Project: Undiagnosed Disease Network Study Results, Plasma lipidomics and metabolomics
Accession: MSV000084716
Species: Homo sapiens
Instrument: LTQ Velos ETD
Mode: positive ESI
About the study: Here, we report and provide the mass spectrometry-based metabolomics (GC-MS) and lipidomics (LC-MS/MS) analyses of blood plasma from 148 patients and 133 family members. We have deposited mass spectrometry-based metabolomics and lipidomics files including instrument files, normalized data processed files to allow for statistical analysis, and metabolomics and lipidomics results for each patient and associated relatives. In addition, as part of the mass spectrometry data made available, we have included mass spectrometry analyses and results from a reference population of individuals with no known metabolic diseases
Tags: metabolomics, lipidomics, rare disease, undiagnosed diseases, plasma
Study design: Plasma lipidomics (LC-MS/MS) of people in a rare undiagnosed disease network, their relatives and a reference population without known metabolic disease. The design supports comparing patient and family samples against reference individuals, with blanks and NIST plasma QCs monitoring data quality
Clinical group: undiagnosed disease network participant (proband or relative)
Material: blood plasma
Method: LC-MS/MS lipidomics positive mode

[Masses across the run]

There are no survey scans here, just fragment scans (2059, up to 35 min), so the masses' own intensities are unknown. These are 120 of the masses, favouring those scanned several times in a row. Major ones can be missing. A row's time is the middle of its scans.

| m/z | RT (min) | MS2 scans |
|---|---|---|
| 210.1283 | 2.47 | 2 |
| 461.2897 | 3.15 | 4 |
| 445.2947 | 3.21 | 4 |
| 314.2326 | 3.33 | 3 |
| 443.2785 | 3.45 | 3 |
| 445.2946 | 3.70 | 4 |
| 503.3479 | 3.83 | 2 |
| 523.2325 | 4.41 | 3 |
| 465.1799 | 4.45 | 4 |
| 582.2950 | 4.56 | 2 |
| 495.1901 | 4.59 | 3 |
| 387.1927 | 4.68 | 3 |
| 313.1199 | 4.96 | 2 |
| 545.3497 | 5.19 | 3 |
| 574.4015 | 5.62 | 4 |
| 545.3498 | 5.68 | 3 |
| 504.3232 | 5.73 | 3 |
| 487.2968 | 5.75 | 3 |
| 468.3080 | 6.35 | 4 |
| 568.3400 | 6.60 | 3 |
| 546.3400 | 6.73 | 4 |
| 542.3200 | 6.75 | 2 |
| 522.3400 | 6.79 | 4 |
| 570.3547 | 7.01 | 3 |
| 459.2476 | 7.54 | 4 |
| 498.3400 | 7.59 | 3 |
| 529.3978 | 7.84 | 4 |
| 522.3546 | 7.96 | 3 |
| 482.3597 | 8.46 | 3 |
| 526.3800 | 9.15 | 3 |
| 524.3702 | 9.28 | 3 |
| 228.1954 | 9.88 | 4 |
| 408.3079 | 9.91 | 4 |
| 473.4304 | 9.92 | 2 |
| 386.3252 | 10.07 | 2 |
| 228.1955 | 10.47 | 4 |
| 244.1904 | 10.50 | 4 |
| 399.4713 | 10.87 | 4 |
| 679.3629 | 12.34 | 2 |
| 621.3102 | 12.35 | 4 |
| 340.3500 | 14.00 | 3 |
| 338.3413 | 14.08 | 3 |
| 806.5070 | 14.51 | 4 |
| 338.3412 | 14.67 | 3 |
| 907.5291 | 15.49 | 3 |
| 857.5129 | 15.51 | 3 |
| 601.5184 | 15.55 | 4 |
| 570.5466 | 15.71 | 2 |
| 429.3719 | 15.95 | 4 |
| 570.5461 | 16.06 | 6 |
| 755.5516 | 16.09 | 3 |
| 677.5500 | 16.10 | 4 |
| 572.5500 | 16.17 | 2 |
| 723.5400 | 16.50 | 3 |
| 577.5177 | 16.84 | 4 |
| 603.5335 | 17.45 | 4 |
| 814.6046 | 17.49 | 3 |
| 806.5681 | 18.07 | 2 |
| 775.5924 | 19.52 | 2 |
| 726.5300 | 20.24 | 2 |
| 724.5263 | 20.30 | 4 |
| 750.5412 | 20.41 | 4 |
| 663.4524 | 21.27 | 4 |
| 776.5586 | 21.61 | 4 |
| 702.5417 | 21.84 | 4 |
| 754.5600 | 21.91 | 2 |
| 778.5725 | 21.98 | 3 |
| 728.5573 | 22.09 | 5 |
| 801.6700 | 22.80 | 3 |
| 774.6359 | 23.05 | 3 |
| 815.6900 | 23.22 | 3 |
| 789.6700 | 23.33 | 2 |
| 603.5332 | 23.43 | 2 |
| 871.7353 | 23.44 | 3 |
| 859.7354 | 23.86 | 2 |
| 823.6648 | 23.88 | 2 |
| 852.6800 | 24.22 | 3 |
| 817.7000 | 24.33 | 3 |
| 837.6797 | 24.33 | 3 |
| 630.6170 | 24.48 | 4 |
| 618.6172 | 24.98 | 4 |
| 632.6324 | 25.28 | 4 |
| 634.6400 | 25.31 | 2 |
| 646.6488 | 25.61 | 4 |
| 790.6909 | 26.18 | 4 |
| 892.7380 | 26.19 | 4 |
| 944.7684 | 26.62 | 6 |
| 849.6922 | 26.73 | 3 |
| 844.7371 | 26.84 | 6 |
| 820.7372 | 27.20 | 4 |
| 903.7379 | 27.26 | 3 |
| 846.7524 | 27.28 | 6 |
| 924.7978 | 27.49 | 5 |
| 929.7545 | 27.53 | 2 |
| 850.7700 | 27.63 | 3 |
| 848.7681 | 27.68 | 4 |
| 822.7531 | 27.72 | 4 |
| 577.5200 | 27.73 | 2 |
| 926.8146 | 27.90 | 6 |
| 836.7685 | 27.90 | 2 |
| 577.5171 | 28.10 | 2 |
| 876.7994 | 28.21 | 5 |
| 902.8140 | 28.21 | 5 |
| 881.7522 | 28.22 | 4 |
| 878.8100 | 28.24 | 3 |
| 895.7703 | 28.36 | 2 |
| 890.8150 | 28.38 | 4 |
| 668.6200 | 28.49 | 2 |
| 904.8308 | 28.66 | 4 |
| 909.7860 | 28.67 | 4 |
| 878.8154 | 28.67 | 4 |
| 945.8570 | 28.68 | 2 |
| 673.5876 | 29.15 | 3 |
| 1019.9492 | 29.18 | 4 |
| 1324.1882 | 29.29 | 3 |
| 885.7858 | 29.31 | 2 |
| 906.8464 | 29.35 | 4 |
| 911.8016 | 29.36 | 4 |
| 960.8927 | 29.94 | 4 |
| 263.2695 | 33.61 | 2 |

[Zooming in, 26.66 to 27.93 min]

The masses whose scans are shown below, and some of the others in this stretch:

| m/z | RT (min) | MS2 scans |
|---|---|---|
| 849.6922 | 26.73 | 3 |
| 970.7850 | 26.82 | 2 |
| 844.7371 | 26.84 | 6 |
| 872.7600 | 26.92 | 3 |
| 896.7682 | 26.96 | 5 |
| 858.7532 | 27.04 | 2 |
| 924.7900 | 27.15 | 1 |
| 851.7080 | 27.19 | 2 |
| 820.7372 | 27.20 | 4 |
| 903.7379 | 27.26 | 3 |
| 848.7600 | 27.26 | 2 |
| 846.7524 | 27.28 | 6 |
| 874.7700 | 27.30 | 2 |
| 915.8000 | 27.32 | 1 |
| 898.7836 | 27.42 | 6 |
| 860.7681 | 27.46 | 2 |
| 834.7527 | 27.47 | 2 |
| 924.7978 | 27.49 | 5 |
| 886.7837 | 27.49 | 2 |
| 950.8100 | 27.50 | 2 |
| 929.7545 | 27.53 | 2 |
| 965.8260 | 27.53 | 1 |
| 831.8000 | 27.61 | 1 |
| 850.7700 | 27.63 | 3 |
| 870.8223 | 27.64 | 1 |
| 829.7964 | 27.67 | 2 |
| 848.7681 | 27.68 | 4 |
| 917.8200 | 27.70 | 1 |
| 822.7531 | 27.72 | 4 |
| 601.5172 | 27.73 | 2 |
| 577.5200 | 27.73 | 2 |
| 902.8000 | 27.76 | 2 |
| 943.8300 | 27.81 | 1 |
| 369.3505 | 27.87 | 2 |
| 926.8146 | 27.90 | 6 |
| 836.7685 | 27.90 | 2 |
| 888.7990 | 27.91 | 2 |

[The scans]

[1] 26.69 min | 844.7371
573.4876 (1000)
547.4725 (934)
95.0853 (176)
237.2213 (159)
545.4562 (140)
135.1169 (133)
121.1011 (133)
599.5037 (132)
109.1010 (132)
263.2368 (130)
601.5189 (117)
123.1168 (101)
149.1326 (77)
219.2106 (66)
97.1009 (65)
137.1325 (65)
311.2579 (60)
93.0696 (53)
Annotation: Level 3: TG 50:4 | C53H94O6 | [M+NH4]+.
Fragment ions: 601.5189 = C39H69O4+ | 599.5037 = C39H67O4+ | 573.4876 = C37H65O4+ | 547.4725 = C35H63O4+ | 545.4562 = C35H61O4+ | 311.2579 = C19H35O3+ | 263.2368 = C18H31O+ | 237.2213 = C16H29O+ | 219.2106 = C16H27+ | 149.1326 = C11H17+ | 137.1325 = C10H17+ | 135.1169 = C10H15+ | 123.1168 = C9H15+ | 121.1011 = C9H13+ | 109.1010 = C8H13+ | 97.1009 = C7H13+ | 95.0853 = C7H11+ | 93.0696 = C7H9+

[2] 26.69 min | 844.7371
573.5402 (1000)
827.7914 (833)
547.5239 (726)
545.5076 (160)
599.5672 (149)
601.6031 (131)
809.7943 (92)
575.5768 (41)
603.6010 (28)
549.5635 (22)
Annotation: Best ion formula, uncertain: C53H98NO6+. Some main peaks are unassigned, so the spectrum may be mixed.

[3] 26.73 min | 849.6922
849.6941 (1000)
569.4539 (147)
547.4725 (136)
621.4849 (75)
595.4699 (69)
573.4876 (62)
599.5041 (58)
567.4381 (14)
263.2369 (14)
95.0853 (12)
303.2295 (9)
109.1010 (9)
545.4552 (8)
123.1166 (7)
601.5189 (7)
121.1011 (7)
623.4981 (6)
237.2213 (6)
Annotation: Best ion formula, uncertain: C53H94NaO6+.
Fragment ions: 849.6941 = C53H94NaO6+ (precursor) | 621.4849 = C39H66NaO4+ | 601.5189 = C39H69O4+ | 599.5041 = C39H67O4+ | 573.4876 = C37H65O4+ | 569.4539 = C35H62NaO4+ | 567.4381 = C35H60NaO4+ | 547.4725 = C35H63O4+ | 303.2295 = C18H32NaO2+ | 263.2369 = C18H31O+ | 237.2213 = C16H29O+ | 123.1166 = C9H15+ | 121.1011 = C9H13+ | 109.1010 = C8H13+ | 95.0853 = C7H11+

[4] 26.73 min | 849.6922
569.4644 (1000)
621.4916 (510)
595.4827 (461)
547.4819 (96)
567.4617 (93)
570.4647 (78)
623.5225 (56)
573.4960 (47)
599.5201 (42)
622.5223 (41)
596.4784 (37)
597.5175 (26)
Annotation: Composition C53H94NaO6+; not identified further. Another ion of the same compound would help confirm this.

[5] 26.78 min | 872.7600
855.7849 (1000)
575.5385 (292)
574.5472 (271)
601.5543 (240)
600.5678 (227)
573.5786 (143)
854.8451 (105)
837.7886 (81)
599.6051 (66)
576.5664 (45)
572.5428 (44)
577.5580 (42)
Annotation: Composition C55H100NO6+; not identified further. The selected precursor is its M+2 isotope peak.

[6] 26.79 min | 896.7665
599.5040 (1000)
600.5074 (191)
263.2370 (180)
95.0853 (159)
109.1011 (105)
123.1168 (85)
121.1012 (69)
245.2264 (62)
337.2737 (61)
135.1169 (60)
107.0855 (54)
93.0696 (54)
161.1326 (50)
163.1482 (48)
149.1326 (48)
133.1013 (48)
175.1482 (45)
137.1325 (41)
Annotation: Lipid: TG 54:6 (C57H98O6, [M+NH4]+). Only the total of carbons and double bonds is known.
Fragment ions: 599.5040 = C39H67O4+ | 337.2737 = C21H37O3+ | 263.2370 = C18H31O+ | 245.2264 = C18H29+ | 175.1482 = C13H19+ | 163.1482 = C12H19+ | 161.1326 = C12H17+ | 149.1326 = C11H17+ | 137.1325 = C10H17+ | 135.1169 = C10H15+ | 133.1013 = C10H13+ | 123.1168 = C9H15+ | 121.1012 = C9H13+ | 109.1011 = C8H13+ | 107.0855 = C8H11+ | 95.0853 = C7H11+ | 93.0696 = C7H9+

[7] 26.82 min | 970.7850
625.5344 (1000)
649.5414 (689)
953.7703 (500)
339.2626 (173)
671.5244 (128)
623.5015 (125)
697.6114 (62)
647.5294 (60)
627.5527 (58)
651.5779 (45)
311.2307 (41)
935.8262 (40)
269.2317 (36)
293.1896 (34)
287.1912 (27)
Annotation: Best ion formula, uncertain: C63H104NO6+.
Fragment ions: 697.6114 = C46H81O4+ | 671.5244 = C42H71O6+ | 649.5414 = C40H73O6+ | 625.5344 = C45H69O+ | 623.5015 = C41H67O4+

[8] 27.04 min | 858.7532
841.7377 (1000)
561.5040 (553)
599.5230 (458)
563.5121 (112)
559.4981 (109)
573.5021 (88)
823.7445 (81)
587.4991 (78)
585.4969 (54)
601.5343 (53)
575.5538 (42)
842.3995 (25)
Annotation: Best ion formula, uncertain: C54H100NO6+. A better scan would help confirm this.

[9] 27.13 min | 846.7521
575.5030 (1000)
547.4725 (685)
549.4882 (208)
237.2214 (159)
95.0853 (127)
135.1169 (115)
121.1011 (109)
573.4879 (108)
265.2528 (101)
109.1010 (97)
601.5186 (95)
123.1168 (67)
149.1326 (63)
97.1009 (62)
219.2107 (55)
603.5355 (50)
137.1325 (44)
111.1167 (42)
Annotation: [M+NH4]+ of TG 50:3, C53H96O6 (rule-based lipid annotation).
Fragment ions: 603.5355 = C39H71O4+ | 601.5186 = C39H69O4+ | 575.5030 = C37H67O4+ | 573.4879 = C37H65O4+ | 549.4882 = C35H65O4+ | 547.4725 = C35H63O4+ | 265.2528 = C18H33O+ | 237.2214 = C16H29O+ | 219.2107 = C16H27+ | 149.1326 = C11H17+ | 137.1325 = C10H17+ | 135.1169 = C10H15+ | 123.1168 = C9H15+ | 121.1011 = C9H13+ | 111.1167 = C8H15+ | 109.1010 = C8H13+ | 97.1009 = C7H13+ | 95.0853 = C7H11+

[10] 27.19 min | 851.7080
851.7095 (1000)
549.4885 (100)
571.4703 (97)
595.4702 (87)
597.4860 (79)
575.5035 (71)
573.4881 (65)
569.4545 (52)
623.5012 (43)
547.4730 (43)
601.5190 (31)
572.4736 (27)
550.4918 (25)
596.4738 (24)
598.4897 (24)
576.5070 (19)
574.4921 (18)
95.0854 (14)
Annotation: C53H96NaO6+; most likely C53H96O6 as [M+Na]+. No structure assigned.
Fragment ions: 851.7095 = C53H96NaO6+ (precursor) | 623.5012 = C39H68NaO4+ | 601.5190 = C39H69O4+ | 595.4702 = C37H64NaO4+ | 575.5035 = C37H67O4+ | 573.4881 = C37H65O4+ | 549.4885 = C35H65O4+ | 547.4730 = C35H63O4+ | 95.0854 = C7H11+

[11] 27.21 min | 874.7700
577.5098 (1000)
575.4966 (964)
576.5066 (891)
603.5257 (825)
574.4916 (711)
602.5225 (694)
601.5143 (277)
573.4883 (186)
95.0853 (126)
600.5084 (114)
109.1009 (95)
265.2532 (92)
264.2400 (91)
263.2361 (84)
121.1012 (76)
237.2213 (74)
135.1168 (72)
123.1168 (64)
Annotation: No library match. No confident formula. Small ions: 135.1168 C10H15+, 123.1168 C9H15+, 121.1012 C9H13+, 109.1009 C8H13+, 95.0853 C7H11+.

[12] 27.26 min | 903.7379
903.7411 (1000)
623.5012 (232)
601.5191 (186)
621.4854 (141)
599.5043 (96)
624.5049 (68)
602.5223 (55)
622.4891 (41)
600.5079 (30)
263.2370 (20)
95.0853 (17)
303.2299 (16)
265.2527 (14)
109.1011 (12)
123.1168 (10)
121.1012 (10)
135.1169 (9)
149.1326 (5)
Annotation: C57H100NaO6+; most likely C57H100O6 as [M+Na]+. No structure assigned.
Fragment ions: 903.7411 = C57H100NaO6+ (precursor) | 601.5191 = C39H69O4+ | 599.5043 = C39H67O4+ | 303.2299 = C18H32NaO2+ | 265.2527 = C18H33O+ | 263.2370 = C18H31O+ | 123.1168 = C9H15+ | 121.1012 = C9H13+ | 109.1011 = C8H13+ | 95.0853 = C7H11+

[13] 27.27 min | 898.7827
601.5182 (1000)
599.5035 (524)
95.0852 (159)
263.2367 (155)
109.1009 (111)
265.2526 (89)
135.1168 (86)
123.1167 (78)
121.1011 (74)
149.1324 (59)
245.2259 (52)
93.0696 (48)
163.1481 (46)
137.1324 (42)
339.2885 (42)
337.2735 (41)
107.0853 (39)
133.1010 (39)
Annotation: Lipid: TG 54:5 (C57H100O6, [M+NH4]+).
Fragment ions: 601.5182 = C39H69O4+ | 599.5035 = C39H67O4+ | 339.2885 = C21H39O3+ | 337.2735 = C21H37O3+ | 265.2526 = C18H33O+ | 263.2367 = C18H31O+ | 245.2259 = C18H29+ | 163.1481 = C12H19+ | 149.1324 = C11H17+ | 137.1324 = C10H17+ | 135.1168 = C10H15+ | 123.1167 = C9H15+ | 121.1011 = C9H13+ | 109.1009 = C8H13+ | 95.0852 = C7H11+ | 93.0696 = C7H9+

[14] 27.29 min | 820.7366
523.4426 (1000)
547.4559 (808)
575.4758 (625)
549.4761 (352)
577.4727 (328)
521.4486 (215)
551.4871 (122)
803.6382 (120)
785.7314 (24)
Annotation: Composition C51H98NO6+; not identified further. A better scan would help confirm this.

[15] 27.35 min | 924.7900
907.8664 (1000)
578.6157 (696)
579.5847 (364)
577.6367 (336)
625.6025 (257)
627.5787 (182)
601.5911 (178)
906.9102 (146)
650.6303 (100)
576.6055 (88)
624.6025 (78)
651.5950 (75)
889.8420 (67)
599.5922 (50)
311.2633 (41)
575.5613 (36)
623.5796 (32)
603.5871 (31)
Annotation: Best ion formula, uncertain: C59H104NO6+. The selected precursor is its M+2 isotope peak.

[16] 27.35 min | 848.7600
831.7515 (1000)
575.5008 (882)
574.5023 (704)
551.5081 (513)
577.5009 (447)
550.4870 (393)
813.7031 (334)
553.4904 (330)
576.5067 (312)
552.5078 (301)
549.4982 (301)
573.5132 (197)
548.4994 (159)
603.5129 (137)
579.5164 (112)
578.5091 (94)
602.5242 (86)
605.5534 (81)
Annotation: Composition C53H100NO6+; not identified further. The selected precursor is its M+2 isotope peak.

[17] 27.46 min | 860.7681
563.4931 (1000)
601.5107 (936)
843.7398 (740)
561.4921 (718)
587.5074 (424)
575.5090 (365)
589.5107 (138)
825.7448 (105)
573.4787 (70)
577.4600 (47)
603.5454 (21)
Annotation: Composition C54H102NO6+; not identified further.

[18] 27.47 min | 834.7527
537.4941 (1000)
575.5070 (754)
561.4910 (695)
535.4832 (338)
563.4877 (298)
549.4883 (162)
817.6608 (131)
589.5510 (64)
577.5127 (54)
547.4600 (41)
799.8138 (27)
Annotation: triacylglycerol; TG 49:2; C52H96O6; [M+NH4]+. Sum composition; the individual chains are not resolved.
Fragment ions: 549.4883 = C35H65O4+

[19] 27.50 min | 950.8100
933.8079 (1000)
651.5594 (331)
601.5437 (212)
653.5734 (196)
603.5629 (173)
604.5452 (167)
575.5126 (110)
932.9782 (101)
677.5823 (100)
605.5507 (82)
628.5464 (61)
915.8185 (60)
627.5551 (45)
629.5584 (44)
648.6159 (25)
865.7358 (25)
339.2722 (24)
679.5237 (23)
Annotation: Best ion formula, uncertain: C61H106NO6+. The selected precursor is its M+2 isotope peak.

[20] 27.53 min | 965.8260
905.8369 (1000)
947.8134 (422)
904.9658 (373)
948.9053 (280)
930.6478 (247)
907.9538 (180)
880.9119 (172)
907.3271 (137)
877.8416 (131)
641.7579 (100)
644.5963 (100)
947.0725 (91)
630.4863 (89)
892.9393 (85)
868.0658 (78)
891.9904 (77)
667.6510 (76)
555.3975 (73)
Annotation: Best ion formula, uncertain: C61H109N2O6+. Another ion of the same compound would help confirm this.

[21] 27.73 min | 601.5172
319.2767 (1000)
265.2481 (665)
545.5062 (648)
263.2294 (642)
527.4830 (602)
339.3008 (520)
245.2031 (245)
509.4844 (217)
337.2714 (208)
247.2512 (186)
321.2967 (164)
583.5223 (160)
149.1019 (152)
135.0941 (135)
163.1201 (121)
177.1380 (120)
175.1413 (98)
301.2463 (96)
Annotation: Best ion formula, uncertain: C39H69O4+. A better scan would help confirm this. Some main peaks are unassigned, so the spectrum may be mixed.

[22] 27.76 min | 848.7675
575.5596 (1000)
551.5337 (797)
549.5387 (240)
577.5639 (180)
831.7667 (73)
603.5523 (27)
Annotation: Best ion formula, uncertain: C53H102NO6+. A better scan would help confirm this.

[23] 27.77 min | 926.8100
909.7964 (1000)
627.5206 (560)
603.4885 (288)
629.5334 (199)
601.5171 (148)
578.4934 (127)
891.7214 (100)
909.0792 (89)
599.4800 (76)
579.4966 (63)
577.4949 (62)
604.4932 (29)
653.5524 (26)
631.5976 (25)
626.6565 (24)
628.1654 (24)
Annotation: Best ion formula, uncertain: C59H106NO6+. The selected precursor is its M+2 isotope peak.

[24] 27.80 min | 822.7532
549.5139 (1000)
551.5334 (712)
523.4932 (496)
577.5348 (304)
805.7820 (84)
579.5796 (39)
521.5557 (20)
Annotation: Best ion formula, uncertain: C51H100NO6+.

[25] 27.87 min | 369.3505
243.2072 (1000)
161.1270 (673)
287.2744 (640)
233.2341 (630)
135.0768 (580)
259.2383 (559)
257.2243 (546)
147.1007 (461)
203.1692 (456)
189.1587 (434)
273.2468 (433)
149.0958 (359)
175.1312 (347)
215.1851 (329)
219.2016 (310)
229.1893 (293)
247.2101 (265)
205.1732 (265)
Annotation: Best ion formula, uncertain: C27H45+. A better scan would help confirm this. Some main peaks are unassigned, so the spectrum may be mixed.

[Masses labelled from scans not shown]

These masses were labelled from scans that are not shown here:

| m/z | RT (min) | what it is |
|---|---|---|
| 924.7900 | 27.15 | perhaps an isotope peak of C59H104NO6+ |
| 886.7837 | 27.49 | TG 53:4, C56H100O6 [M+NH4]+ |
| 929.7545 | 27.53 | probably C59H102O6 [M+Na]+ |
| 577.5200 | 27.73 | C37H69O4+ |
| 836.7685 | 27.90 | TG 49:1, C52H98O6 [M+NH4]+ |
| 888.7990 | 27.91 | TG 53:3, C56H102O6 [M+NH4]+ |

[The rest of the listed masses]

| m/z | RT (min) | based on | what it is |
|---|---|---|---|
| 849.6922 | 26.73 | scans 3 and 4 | tentatively C53H94NaO6+ |
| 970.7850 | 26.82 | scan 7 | tentatively C63H104NO6+ |
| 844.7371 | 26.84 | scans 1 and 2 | TG 50:4, C53H94O6 [M+NH4]+ |
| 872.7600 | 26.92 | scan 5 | perhaps an isotope peak of C55H100NO6+ |
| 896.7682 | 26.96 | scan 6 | TG 54:6, C57H98O6 [M+NH4]+ |
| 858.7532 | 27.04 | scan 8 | tentatively C54H100NO6+ |
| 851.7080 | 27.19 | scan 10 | probably C53H96O6 [M+Na]+ |
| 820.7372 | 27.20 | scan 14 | probably C51H98NO6+ |
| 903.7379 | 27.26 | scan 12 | probably C57H100O6 [M+Na]+ |
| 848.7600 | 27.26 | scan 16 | perhaps an isotope peak of C53H100NO6+ |
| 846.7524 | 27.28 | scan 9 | TG 50:3, C53H96O6 [M+NH4]+ |
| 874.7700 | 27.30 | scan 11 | unassigned |
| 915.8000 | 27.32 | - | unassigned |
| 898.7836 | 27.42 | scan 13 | TG 54:5, C57H100O6 [M+NH4]+ |
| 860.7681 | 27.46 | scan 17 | probably C54H102NO6+ |
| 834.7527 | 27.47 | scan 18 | TG 49:2, C52H96O6 [M+NH4]+ |
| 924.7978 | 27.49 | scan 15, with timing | probably [M+NH4]+ of the molecule that gives 929.7545 (C59H102O6) |
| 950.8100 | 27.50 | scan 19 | perhaps an isotope peak of C61H106NO6+ |
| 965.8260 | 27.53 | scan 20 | tentatively C61H109N2O6+ |
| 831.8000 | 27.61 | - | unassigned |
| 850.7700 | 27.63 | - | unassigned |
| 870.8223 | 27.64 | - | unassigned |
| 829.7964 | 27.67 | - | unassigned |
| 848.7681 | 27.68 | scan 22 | tentatively C53H102NO6+ |
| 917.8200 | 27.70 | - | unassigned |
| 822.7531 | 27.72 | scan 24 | tentatively C51H100NO6+ |
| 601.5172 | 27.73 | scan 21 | tentatively C39H69O4+ (the spectrum may be mixed) |
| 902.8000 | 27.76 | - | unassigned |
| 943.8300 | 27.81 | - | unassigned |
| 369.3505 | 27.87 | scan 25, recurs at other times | tentatively C27H45+ (the spectrum may be mixed) (perhaps background, or a peak's tail) |
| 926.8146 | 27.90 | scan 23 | perhaps an isotope peak of C59H106NO6+ |

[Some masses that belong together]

- At 27.53 min, 2 masses probably come from one molecule, C59H102O6: 929.7545 [M+Na]+ and 924.7978 [M+NH4]+.